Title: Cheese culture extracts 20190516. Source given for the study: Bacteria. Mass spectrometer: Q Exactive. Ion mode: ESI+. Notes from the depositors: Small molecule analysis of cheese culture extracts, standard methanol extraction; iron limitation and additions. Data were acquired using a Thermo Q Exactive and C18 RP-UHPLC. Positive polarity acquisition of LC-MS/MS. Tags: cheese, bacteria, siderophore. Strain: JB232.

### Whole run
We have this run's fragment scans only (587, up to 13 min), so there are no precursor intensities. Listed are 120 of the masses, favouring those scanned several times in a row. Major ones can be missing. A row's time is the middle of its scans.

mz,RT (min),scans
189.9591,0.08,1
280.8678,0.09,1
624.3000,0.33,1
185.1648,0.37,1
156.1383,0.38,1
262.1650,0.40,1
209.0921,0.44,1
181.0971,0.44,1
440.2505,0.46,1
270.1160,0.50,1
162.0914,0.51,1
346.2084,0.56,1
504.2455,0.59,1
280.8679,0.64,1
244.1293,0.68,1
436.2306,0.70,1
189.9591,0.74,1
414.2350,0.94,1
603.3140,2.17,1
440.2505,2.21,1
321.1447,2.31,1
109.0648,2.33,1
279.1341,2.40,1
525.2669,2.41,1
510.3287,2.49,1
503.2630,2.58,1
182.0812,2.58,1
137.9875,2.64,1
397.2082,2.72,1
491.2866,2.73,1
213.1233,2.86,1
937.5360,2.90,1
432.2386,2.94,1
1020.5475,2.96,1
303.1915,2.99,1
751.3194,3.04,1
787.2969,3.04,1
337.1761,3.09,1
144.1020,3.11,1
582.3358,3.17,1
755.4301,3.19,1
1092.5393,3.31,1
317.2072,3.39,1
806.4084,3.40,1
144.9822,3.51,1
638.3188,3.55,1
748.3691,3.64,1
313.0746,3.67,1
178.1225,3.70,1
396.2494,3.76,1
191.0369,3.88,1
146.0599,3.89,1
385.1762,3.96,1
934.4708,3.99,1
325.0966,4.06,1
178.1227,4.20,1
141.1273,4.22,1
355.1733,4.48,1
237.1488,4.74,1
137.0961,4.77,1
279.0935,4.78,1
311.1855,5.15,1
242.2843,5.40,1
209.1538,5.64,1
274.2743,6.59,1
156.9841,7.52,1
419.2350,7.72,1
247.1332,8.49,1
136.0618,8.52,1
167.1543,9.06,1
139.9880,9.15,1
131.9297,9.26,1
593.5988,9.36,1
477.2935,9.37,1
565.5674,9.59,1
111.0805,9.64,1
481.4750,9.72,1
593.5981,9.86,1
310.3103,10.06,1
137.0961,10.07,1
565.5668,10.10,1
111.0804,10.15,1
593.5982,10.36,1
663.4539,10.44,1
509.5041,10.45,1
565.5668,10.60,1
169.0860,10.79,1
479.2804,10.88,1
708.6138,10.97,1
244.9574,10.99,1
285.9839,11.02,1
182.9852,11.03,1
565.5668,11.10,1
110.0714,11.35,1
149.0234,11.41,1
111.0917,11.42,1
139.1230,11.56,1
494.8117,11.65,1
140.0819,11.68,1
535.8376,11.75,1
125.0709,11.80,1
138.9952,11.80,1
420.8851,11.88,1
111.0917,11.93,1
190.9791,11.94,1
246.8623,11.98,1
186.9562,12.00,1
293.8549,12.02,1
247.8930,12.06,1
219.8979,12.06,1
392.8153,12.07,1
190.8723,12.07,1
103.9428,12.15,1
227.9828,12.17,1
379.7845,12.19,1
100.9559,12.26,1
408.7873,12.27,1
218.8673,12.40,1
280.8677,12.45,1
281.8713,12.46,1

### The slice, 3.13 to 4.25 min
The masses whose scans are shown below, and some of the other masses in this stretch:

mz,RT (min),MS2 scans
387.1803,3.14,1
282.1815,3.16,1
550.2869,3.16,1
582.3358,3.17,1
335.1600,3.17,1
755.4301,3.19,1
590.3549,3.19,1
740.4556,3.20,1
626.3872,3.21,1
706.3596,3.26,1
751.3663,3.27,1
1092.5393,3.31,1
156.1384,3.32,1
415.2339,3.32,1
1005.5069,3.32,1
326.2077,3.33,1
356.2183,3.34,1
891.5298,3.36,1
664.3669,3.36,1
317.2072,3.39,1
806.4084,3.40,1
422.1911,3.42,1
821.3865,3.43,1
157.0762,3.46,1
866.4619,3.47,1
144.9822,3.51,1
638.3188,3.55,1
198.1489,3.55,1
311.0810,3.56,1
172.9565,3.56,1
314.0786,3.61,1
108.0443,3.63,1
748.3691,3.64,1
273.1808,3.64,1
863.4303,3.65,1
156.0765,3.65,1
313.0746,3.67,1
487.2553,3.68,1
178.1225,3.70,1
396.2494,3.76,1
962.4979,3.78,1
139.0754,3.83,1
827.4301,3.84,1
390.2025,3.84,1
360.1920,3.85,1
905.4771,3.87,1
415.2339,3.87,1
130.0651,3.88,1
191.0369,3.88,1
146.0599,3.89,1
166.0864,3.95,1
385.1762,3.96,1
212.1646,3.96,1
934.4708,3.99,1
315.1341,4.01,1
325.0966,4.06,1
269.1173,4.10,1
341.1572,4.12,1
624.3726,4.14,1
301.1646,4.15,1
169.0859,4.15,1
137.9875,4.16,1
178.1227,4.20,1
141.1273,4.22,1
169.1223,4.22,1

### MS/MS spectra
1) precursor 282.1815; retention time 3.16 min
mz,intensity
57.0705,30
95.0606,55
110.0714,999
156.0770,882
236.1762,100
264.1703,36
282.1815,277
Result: Level 2: C14H23N3O3 | [M+H]+ | CCCCCCCC(=O)NC(Cc1c[nH]cn1)C(=O)O.
Peaks:
  95.0606 C5H7N2+
  110.0714 C5H8N3+ histidine immonium
  156.0770 C6H10N3O2+ (piece *NC(Cc1c[nH]cn1)C(=O)O)
  236.1762 C13H22N3O+ (loss of CH2O2)
  264.1703 C14H22N3O2+ (loss of H2O)
  282.1815 C14H24N3O3+ (precursor)

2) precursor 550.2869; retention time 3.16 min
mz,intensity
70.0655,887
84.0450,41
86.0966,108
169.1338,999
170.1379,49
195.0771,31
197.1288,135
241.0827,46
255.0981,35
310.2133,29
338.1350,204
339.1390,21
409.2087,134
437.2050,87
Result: C26H40N5O8+; most likely C26H39N5O8 as [M+H]+. No structure assigned. Estimated probability 0.85.
Peaks:
  70.0655 C4H8N+
  84.0450 C4H6NO+
  86.0966 C5H12N+
  169.1338 C9H17N2O+
  197.1288 C10H17N2O2+
  241.0827 C10H13N2O5+
  338.1350 C15H20N3O6+
  409.2087 C19H29N4O6+

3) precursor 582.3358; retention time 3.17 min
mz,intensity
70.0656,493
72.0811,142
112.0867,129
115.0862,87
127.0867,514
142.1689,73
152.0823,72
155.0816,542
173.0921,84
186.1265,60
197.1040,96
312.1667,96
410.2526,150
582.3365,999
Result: C25H44N9O7+; most likely C25H43N9O7 as [M+H]+. No structure assigned. Estimated probability 0.98. Likely class: Polypeptides.
Peaks:
  70.0656 C4H8N+
  72.0811 C4H10N+
  112.0867 C5H10N3+
  115.0862 C5H11N2O+
  127.0867 C6H11N2O+
  152.0823 C7H10N3O+
  155.0816 C7H11N2O2+
  173.0921 C7H13N2O3+
  197.1040 C8H13N4O2+
  312.1667 C13H22N5O4+
  582.3365 C25H44N9O7+ (precursor)

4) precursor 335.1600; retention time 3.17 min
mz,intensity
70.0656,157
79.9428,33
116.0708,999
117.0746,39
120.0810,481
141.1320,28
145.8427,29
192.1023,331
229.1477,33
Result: C17H23N2O5+; most likely C17H22N2O5 as [M+H]+. No structure assigned. Estimated probability 0.99.
Peaks:
  70.0656 C4H8N+
  116.0708 C5H10NO2+
  120.0810 C8H10N+
  192.1023 C11H14NO2+
Ranked candidates for C17H22N2O5 [M+H]+:
  0.22 CC(O)C(=O)NC(Cc1ccccc1)C(=O)N1CCCC1C(=O)O (in silico)
  0.78 other

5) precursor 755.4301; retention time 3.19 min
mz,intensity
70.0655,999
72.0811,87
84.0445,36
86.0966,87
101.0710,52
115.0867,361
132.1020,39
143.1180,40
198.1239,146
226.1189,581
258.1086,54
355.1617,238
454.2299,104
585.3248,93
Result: C34H59N8O11+; most likely C34H58N8O11 as [M+H]+. No structure assigned. Estimated probability 0.97.
Peaks:
  70.0655 C4H8N+
  72.0811 C4H10N+
  86.0966 C5H12N+
  101.0710 C4H9N2O+
  115.0867 C5H11N2O+
  198.1239 C9H16N3O2+
  226.1189 C10H16N3O3+
  258.1086 C10H16N3O5+
  355.1617 C15H23N4O6+
  585.3248 C26H45N6O9+

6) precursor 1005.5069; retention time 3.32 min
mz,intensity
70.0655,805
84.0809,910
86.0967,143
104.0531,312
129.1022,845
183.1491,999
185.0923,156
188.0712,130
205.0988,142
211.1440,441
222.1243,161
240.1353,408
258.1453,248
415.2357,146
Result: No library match. No formula scored well. By mass alone: 129.1022 C6H13N2O+, 86.0967 C5H12N+, 84.0809 C5H10N+, 70.0655 C4H8N+. Commonly read as 84.0809 (lysine or pipecolate immonium), 70.0655 (proline immonium), though other structures fit.

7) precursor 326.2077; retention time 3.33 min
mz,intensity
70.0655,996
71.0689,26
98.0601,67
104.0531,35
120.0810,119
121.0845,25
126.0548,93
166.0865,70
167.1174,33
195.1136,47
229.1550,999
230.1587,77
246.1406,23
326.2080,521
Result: Ion formula C16H28N3O4+; adduct and structure open. Estimated probability 1.00.
Peaks:
  70.0655 C4H8N+
  98.0601 C5H8NO+
  120.0810 C8H10N+
  126.0548 C6H8NO2+
  166.0865 C9H12NO2+
  195.1136 C10H15N2O2+
  229.1550 C11H21N2O3+ (loss of C5H7NO)
  326.2080 C16H28N3O4+ (precursor)

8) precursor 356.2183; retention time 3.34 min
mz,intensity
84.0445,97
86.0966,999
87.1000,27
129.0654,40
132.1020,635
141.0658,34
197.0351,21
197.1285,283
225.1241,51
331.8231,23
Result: Ion formula C17H30N3O5+; adduct and structure open. Estimated probability 1.00.
Peaks:
  84.0445 C4H6NO+
  86.0966 C5H12N+
  132.1020 C6H14NO2+
  197.1285 C10H17N2O2+
  225.1241 C11H17N2O3+

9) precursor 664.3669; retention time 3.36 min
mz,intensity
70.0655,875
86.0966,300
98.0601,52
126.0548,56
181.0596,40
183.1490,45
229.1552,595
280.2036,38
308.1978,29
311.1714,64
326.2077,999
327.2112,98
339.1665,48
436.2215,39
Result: C31H50N7O9+; most likely C31H49N7O9 as [M+H]+. No structure assigned. Estimated probability 0.95.
Peaks:
  70.0655 C4H8N+
  86.0966 C5H12N+
  98.0601 C5H8NO+
  126.0548 C6H8NO2+
  183.1490 C10H19N2O+
  229.1552 C11H21N2O3+
  326.2077 C16H28N3O4+
  339.1665 C15H23N4O5+

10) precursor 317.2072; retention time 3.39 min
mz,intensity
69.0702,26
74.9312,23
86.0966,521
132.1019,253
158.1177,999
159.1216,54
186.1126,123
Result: C15H29N2O5+; most likely C15H28N2O5 as [M+H]+. No structure assigned. Estimated probability 0.99.
Peaks:
  86.0966 C5H12N+
  132.1019 C6H14NO2+
  158.1177 C8H16NO2+
  186.1126 C9H16NO3+

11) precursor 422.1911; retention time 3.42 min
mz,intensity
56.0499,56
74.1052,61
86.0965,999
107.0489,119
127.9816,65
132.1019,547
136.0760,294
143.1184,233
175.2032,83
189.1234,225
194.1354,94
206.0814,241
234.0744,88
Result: C20H28N3O7+; most likely C20H27N3O7 as [M+H]+. No structure assigned. Estimated probability 0.98.
Peaks:
  56.0499 C3H6N+
  86.0965 C5H12N+
  107.0489 C7H7O+
  132.1019 C6H14NO2+
  136.0760 C8H10NO+
  143.1184 C7H15N2O+
  189.1234 C8H17N2O3+
  206.0814 C11H12NO3+

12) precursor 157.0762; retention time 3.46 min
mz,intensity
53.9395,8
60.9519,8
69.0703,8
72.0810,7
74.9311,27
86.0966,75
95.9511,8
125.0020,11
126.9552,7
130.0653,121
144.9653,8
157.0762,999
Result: C10H9N2+; most likely C10H8N2 as [M+H]+. No structure assigned. Estimated probability 0.91.
Peaks:
  130.0653 C9H8N+ (loss of HCN)
  157.0762 C10H9N2+ (precursor)

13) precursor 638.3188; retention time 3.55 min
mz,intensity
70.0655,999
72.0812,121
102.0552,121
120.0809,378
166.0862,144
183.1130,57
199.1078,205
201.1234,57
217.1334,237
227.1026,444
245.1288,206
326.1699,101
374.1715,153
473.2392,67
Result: C33H44N5O8+; most likely C33H43N5O8 as [M+H]+. No structure assigned. Estimated probability 1.00.
Peaks:
  70.0655 C4H8N+
  72.0812 C4H10N+
  102.0552 C4H8NO2+
  120.0809 C8H10N+
  166.0862 C9H12NO2+
  183.1130 C9H15N2O2+
  199.1078 C9H15N2O3+
  201.1234 C9H17N2O3+
  217.1334 C13H17N2O+
  227.1026 C10H15N2O4+
  245.1288 C14H17N2O2+
  374.1715 C19H24N3O5+
  473.2392 C24H33N4O6+
Ranked candidates for C33H43N5O8 [M+H]+:
  0.19 CC(C)C(NC(=O)C(CCC(=O)O)NC(=O)C1CCCN1C(=O)C(N)Cc1ccccc1)C(=O)NC(Cc1ccccc1)C(=O)O (in silico)
  0.81 other

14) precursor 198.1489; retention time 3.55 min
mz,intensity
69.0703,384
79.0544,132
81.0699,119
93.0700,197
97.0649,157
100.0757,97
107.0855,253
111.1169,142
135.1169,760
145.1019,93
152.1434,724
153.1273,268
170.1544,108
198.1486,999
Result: Ion formula C11H20NO2+; adduct and structure open. Estimated probability 1.00.
Peaks:
  69.0703 C5H9+
  79.0544 C6H7+
  81.0699 C6H9+
  93.0700 C7H9+
  97.0649 C6H9O+
  100.0757 C5H10NO+ (loss of C6H10O)
  107.0855 C8H11+ (loss of C3H9NO2)
  111.1169 C8H15+ (loss of C3H5NO2)
  135.1169 C10H15+ (loss of CH5NO2)
  145.1019 C11H13+ (loss of 2 H2O + NH3)
  152.1434 C10H18N+ (loss of CH2O2)
  153.1273 C10H17O+ (loss of CH3NO)
  170.1544 C10H20NO+ (loss of CO)
  198.1486 C11H20NO2+ (precursor)
Ranked candidates for C11H19NO2 [M+H]+:
  0.11 azacyclododecane-2,12-dione, O=C1CCCCCCCCCC(=O)N1
  0.89 other

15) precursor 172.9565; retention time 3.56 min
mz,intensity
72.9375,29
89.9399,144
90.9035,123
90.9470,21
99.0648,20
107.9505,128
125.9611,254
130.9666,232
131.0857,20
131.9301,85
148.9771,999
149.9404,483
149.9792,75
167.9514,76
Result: Reads as inorganic or metal-containing ion. Estimated probability 0.80.

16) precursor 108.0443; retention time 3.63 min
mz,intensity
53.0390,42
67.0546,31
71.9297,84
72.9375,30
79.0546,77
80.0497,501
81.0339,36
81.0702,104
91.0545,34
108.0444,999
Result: Ion formula C6H6NO+; adduct and structure open. Estimated probability 1.00.
Peaks:
  53.0390 C4H5+ (loss of C2HNO)
  80.0497 C5H6N+ (loss of CO)
  81.0339 C5H5O+ (loss of HCN)
  108.0444 C6H6NO+ (precursor)

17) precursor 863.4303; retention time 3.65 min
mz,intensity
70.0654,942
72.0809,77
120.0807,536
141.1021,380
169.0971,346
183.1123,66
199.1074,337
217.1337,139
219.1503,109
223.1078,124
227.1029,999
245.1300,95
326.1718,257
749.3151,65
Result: C43H59N8O11+; most likely C43H58N8O11 as [M+H]+. No structure assigned. Estimated probability 0.95.
Peaks:
  70.0654 C4H8N+
  72.0809 C4H10N+
  120.0807 C8H10N+
  141.1021 C7H13N2O+
  169.0971 C8H13N2O2+
  183.1123 C9H15N2O2+
  199.1074 C9H15N2O3+
  217.1337 C13H17N2O+
  219.1503 C13H19N2O+
  223.1078 C11H15N2O3+
  227.1029 C10H15N2O4+
  749.3151 C37H45N6O11+

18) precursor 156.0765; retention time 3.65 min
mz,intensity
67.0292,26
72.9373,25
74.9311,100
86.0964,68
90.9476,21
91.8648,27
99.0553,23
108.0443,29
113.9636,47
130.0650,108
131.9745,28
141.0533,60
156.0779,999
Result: Ion formula probably C6H10N3O2+. May be an in-source fragment.

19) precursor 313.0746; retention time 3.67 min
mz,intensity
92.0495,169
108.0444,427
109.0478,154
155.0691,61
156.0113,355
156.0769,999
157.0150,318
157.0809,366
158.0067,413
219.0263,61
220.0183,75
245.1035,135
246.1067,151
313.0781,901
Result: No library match. No formula scored well. By mass alone: 156.0769 C6H10N3O2+, 108.0444 C6H6NO+, 92.0495 C6H6N+.

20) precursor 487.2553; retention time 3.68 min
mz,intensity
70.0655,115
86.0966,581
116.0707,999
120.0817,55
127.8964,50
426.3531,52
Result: Ion formula probably C25H35N4O6+. Estimated probability 0.66.
Peaks:
  70.0655 C4H8N+
  86.0966 C5H12N+
  116.0707 C5H10NO2+
  120.0817 C8H10N+
Ranked candidates for C25H34N4O6 [M+H]+:
  0.14 CC(C)CC(NC(=O)C(Cc1ccccc1)NC(=O)C1CCC(=O)N1)C(=O)N1CCCC1C(=O)O (in silico)
  0.86 other

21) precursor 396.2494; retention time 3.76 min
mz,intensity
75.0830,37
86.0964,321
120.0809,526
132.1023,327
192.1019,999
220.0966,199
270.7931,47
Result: C20H34N3O5+ fits the precursor's mass; [M+H]+ of C20H33N3O5. Structure not assigned.
Peaks:
  86.0964 C5H12N+
  120.0809 C8H10N+
  132.1023 C6H14NO2+
  192.1019 C11H14NO2+
  220.0966 C12H14NO3+

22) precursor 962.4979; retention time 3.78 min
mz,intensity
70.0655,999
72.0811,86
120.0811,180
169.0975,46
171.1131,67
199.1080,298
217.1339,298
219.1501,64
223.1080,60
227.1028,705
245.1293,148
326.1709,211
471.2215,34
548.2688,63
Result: C48H68N9O12+; most likely C48H67N9O12 as [M+H]+. No structure assigned. Estimated probability 0.91.
Peaks:
  70.0655 C4H8N+
  72.0811 C4H10N+
  120.0811 C8H10N+
  169.0975 C8H13N2O2+
  171.1131 C8H15N2O2+
  199.1080 C9H15N2O3+
  217.1339 C13H17N2O+
  219.1501 C13H19N2O+
  223.1080 C11H15N2O3+
  227.1028 C10H15N2O4+
  245.1293 C14H17N2O2+
  326.1709 C15H24N3O5+
  548.2688 C21H38N7O10+
Ranked candidates for C48H67N9O12 [M+H]+:
  0.10 CC(NC(=O)C(N)C(C)C)C(=O)N1CCCC1C(=O)NC(Cc1ccccc1)C(=O)N1CCCC1C(=O)NC(CCC(=O)O)C(=O)NC(C(=O)NC(Cc1ccccc1)C(=O)NCC(=O)O)C(C)C (in silico)
  0.90 other

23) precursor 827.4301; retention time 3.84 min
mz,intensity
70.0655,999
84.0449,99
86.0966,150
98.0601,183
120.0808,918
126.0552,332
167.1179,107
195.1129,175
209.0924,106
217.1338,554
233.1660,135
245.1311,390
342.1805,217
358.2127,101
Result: C40H59N8O11+; most likely C40H58N8O11 as [M+H]+. No structure assigned. Estimated probability 0.90.
Peaks:
  70.0655 C4H8N+
  84.0449 C4H6NO+
  86.0966 C5H12N+
  98.0601 C5H8NO+
  120.0808 C8H10N+
  126.0552 C6H8NO2+
  167.1179 C9H15N2O+
  195.1129 C10H15N2O2+
  209.0924 C10H13N2O3+
  217.1338 C13H17N2O+
  233.1660 C14H21N2O+
  342.1805 C17H22N6O2+•
  358.2127 C20H28N3O3+

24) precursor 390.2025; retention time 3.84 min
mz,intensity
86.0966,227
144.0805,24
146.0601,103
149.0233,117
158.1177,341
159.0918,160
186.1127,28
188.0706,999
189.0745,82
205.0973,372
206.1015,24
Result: C20H28N3O5+; most likely C20H27N3O5 as [M+H]+. No structure assigned. Estimated probability 0.99.
Peaks:
  86.0966 C5H12N+
  146.0601 C9H8NO+
  149.0233 C8H5O3+
  158.1177 C8H16NO2+
  159.0918 C10H11N2+
  188.0706 C11H10NO2+
  205.0973 C11H13N2O2+
Ranked candidates for C20H27N3O5 [M+H]+:
  0.09 CC(C)CC(NC(=O)C(C)O)C(=O)NC(Cc1c[nH]c2ccccc12)C(=O)O (in silico)
  0.05 CCC(C)C(NC(=O)C(C)O)C(=O)NC(Cc1c[nH]c2ccccc12)C(=O)O (in silico)
  0.86 other

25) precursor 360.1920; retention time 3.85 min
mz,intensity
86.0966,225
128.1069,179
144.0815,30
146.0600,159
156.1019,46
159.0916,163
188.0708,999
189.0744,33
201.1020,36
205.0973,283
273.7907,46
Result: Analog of Trp-C5:0 (CCCCC(=O)NC(Cc1c[nH]c2ccccc12)C(=O)O); mass difference +71.0371, +C3H5NO. (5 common, 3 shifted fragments) Ion C19H26N3O4+, neutral C19H25N3O4. The scaffold is a hypothesis.
Peaks:
  128.1069 C7H14NO+
  144.0815 C10H10N+
  146.0600 C9H8NO+
  156.1019 C8H14NO2+
  159.0916 C10H11N2+
  188.0708 C11H10NO2+
  201.1020 C12H13N2O+
  205.0973 C11H13N2O2+

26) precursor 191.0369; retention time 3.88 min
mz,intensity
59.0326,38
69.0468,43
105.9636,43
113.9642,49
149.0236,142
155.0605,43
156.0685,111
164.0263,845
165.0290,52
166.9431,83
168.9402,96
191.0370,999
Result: C10H8ClN2+; most likely C10H7ClN2 as [M+H]+. No structure assigned. Estimated probability 0.93.
Peaks:
  155.0605 C10H7N2+ (loss of HCl)
  156.0685 C10H8N2+•
  164.0263 C9H7ClN+ (loss of HCN)
  191.0370 C10H8ClN2+ (precursor)
Ranked candidates for C10H7ClN2 [M+H]+:
  0.12 4-chloro-2-(isocyanomethyl)-1H-indole, [C-]#[N+]Cc1cc2c(Cl)cccc2[nH]1
  0.88 other

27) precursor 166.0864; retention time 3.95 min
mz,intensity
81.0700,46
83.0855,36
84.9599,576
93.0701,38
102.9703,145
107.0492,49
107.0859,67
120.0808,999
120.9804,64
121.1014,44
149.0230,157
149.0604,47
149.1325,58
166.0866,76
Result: C9H12NO2+; most likely C9H11NO2 as [M+H]+. No structure assigned. Estimated probability 0.95.
Peaks:
  81.0700 C6H9+ (loss of C3H3NO2)
  107.0492 C7H7O+ (loss of C2H5NO)
  107.0859 C8H11+ (loss of CHNO2)
  120.0808 C8H10N+ (loss of CH2O2)
  149.0604 C9H9O2+ (loss of NH3)
  166.0866 C9H12NO2+ (precursor)
Ranked candidates for C9H11NO2 [M+H]+:
  0.40 Phenylalanine, NC(Cc1ccccc1)C(=O)O
  0.60 other

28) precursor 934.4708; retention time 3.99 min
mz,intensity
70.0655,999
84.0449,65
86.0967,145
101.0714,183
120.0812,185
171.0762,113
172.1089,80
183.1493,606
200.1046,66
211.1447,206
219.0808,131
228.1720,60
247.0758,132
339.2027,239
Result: Tentatively CCC(C)C(NC(=O)C1CCCN1C(=O)C(CCSC)NC(=O)C(N)CC(=O)O)C(=O)NC(CCC(N)=O)C(=O)NC(C)C(=O)NC(Cc1ccccc1)C(=O)NC(CC(C)C)C(=O)O or a related isomer (C43H67N9O12S, [M+H]+). Estimated probability 0.50.
Peaks:
  70.0655 C4H8N+
  84.0449 C4H6NO+
  86.0967 C5H12N+
  101.0714 C4H9N2O+
  120.0812 C8H10N+
  171.0762 C7H11N2O3+
  172.1089 C7H14N3O2+
  183.1493 C10H19N2O+

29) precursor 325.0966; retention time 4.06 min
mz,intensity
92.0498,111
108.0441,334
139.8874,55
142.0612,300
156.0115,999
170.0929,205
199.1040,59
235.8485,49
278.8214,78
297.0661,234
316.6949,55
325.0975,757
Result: C13H17N4O4S+; most likely C13H16N4O4S as [M+H]+. No structure assigned. Estimated probability 0.99.
Peaks:
  92.0498 C6H6N+
  108.0441 C6H6NO+
  142.0612 C5H8N3O2+
  156.0115 C6H6NO2S+
  170.0929 C7H12N3O2+
  297.0661 C11H13N4O4S+ (loss of C2H4)
  325.0975 C13H17N4O4S+ (precursor)
Ranked candidates for C13H16N4O4S [M+H]+:
  0.09 CCOc1nc(NS(=O)(=O)c2ccc(N)cc2)cc(OC)n1 (in silico)
  0.05 CCOc1cc(NS(=O)(=O)c2ccc(N)cc2)nc(OC)n1 (in silico)
  0.03 CCOc1cc(OC)nc(NS(=O)(=O)c2ccc(N)cc2)n1 (in silico)
  0.83 other

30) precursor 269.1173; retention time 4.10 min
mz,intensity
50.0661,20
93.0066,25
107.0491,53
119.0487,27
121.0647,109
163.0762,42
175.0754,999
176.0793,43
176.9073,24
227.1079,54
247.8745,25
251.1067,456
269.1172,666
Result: Ion formula C17H17O3+; adduct and structure open. Estimated probability 1.00.
Peaks:
  107.0491 C7H7O+
  121.0647 C8H9O+
  163.0762 C10H11O2+
  175.0754 C11H11O2+ (loss of C6H6O)
  227.1079 C15H15O2+ (loss of C2H2O)
  251.1067 C17H15O2+ (loss of H2O)
  269.1172 C17H17O3+ (precursor)
Ranked candidates:
  0.29 Diphenolic acid, CC(CCC(=O)O)(c1ccc(O)cc1)c1ccc(O)cc1 as [M+H-H2O]+
  0.06 CC(=O)C(=Cc1ccc(O)cc1)Cc1ccc(O)cc1 as [M+H]+
  0.65 other

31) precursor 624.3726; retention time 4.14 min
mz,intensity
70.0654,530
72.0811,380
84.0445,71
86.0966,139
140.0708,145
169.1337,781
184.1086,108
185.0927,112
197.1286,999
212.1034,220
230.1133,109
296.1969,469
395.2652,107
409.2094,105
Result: C29H50N7O8+; most likely C29H49N7O8 as [M+H]+. No structure assigned. Estimated probability 0.95.
Peaks:
  70.0654 C4H8N+
  72.0811 C4H10N+
  84.0445 C4H6NO+
  86.0966 C5H12N+
  140.0708 C7H10NO2+
  169.1337 C9H17N2O+
  184.1086 C8H14N3O2+
  185.0927 C8H13N2O3+
  197.1286 C10H17N2O2+
  212.1034 C9H14N3O3+
  230.1133 C9H16N3O4+
  296.1969 C15H26N3O3+
  409.2094 C19H29N4O6+
Ranked candidates for C29H49N7O8 [M+H]+:
  0.13 CC(C)C1NC(=O)C(C(C)C)NC(=O)C(C(C)C)NC(=O)C2CCCN2C(=O)C(C(C)O)NC(=O)C(CCC(N)=O)NC1=O (in silico)
  0.87 other

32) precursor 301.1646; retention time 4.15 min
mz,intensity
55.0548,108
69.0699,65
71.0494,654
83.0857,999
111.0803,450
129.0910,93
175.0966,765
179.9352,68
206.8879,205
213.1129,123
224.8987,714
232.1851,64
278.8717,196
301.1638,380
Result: Ion formula probably C15H25O6+. Estimated probability 0.51.
Peaks:
  55.0548 C4H7+
  69.0699 C5H9+
  71.0494 C4H7O+
  83.0857 C6H11+
  111.0803 C7H11O+
  129.0910 C7H13O2+
  175.0966 C8H15O4+
  213.1129 C11H17O4+ (loss of C4H8O2)
  301.1638 C15H25O6+ (precursor)

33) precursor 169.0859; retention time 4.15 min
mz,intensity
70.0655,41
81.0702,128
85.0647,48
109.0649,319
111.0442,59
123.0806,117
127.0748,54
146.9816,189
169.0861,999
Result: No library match. No formula scored well. Mass differences fit C2H2O to 127.0748, CH2O2 to 123.0806, C2H4O2 to 109.0649. By mass alone: 123.0806 C8H11O+, 111.0442 C6H7O2+, 109.0649 C7H9O+, 85.0647 C5H9O+, 81.0702 C6H9+.

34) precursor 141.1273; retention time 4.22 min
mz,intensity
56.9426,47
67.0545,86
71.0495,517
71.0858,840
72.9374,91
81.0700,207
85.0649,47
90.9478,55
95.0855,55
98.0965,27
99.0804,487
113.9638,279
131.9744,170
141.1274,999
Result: Ion formula C9H17O+; adduct and structure open. May be an in-source fragment. Estimated probability 1.00.
Peaks:
  67.0545 C5H7+ (loss of C4H10O)
  71.0495 C4H7O+ (loss of C5H10)
  71.0858 C5H11+ (loss of C4H6O)
  81.0700 C6H9+ (loss of C3H8O)
  85.0649 C5H9O+ (loss of C4H8)
  95.0855 C7H11+ (loss of C2H6O)
  99.0804 C6H11O+ (loss of C3H6)
  141.1274 C9H17O+ (precursor)

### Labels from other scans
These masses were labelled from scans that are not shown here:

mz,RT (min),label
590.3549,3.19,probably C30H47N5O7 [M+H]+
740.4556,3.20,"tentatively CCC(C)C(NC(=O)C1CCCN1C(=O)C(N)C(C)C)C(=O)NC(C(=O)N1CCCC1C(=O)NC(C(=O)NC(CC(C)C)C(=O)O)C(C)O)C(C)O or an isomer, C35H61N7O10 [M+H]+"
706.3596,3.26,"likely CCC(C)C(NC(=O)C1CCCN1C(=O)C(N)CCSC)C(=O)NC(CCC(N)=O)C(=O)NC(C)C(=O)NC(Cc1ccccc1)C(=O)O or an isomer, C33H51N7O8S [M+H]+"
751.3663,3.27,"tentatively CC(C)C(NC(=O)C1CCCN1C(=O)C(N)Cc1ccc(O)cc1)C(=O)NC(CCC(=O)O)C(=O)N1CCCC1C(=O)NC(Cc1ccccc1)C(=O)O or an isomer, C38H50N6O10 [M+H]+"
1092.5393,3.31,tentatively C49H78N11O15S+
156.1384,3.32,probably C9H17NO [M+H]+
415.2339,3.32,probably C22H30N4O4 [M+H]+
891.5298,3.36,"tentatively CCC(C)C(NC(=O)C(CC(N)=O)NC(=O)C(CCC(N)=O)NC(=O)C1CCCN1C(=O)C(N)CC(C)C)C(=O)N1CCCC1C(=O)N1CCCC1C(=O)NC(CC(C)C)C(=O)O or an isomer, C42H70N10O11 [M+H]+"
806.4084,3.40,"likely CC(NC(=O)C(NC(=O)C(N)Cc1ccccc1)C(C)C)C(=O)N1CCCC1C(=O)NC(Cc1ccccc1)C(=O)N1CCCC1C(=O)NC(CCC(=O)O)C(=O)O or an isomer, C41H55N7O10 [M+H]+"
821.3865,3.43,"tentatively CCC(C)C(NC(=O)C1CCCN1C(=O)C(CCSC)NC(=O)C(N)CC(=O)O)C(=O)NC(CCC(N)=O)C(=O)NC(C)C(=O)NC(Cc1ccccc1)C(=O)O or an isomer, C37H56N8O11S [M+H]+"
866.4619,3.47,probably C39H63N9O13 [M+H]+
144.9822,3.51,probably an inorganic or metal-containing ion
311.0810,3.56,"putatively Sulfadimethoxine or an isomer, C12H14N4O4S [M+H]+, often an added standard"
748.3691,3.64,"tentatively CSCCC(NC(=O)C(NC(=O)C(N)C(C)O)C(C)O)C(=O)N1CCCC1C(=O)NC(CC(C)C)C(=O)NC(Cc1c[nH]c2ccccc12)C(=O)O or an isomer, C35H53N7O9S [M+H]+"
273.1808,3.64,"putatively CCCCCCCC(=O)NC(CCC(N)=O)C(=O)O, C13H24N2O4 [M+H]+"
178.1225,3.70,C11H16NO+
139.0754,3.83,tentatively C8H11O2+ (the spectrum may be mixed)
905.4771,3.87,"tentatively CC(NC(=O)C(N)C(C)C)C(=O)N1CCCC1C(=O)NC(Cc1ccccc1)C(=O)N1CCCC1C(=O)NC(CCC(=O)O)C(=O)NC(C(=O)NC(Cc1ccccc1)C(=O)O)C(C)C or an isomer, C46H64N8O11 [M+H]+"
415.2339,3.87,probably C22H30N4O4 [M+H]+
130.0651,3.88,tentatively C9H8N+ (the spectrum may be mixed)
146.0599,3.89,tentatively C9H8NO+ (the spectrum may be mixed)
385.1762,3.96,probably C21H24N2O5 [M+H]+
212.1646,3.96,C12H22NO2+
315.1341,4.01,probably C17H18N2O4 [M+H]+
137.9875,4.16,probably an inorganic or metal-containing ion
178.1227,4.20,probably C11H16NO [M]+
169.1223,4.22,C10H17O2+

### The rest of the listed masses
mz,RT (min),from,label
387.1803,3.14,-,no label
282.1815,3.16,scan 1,"putatively CCCCCCCC(=O)NC(Cc1c[nH]cn1)C(=O)O, C14H23N3O3 [M+H]+"
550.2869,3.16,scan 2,probably C26H39N5O8 [M+H]+
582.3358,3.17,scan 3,probably C25H43N9O7 [M+H]+
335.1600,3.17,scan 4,probably C17H22N2O5 [M+H]+
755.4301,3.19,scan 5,probably C34H58N8O11 [M+H]+
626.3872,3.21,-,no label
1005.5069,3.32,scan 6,no label
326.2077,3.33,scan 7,C16H28N3O4+
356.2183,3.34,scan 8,C17H30N3O5+
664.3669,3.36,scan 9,probably C31H49N7O9 [M+H]+
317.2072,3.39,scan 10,probably C15H28N2O5 [M+H]+
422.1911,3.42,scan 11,probably C20H27N3O7 [M+H]+
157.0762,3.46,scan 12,probably C10H8N2 [M+H]+
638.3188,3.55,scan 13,probably C33H43N5O8 [M+H]+
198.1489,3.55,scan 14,C11H20NO2+
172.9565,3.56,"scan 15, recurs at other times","probably an inorganic or metal-containing ion (perhaps background, or a peak's tail)"
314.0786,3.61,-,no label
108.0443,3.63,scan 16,C6H6NO+
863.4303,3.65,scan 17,probably C43H58N8O11 [M+H]+
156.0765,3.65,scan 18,tentatively C6H10N3O2+
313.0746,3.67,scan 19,no label
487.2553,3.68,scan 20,tentatively C25H35N4O6+
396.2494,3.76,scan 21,probably C20H33N3O5 [M+H]+
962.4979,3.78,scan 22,probably C48H67N9O12 [M+H]+
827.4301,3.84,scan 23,probably C40H58N8O11 [M+H]+
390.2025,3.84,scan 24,probably C20H27N3O5 [M+H]+
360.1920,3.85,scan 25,C19H26N3O4+
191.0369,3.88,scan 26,probably C10H7ClN2 [M+H]+
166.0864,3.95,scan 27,probably C9H11NO2 [M+H]+
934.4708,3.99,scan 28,"tentatively CCC(C)C(NC(=O)C1CCCN1C(=O)C(CCSC)NC(=O)C(N)CC(=O)O)C(=O)NC(CCC(N)=O)C(=O)NC(C)C(=O)NC(Cc1ccccc1)C(=O)NC(CC(C)C)C(=O)O or an isomer, C43H67N9O12S [M+H]+"
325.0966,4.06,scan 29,probably C13H16N4O4S [M+H]+
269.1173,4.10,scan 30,C17H17O3+
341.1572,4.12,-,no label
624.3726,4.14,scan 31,probably C29H49N7O8 [M+H]+
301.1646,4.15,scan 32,tentatively C15H25O6+
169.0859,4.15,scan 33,no label
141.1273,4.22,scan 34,C9H17O+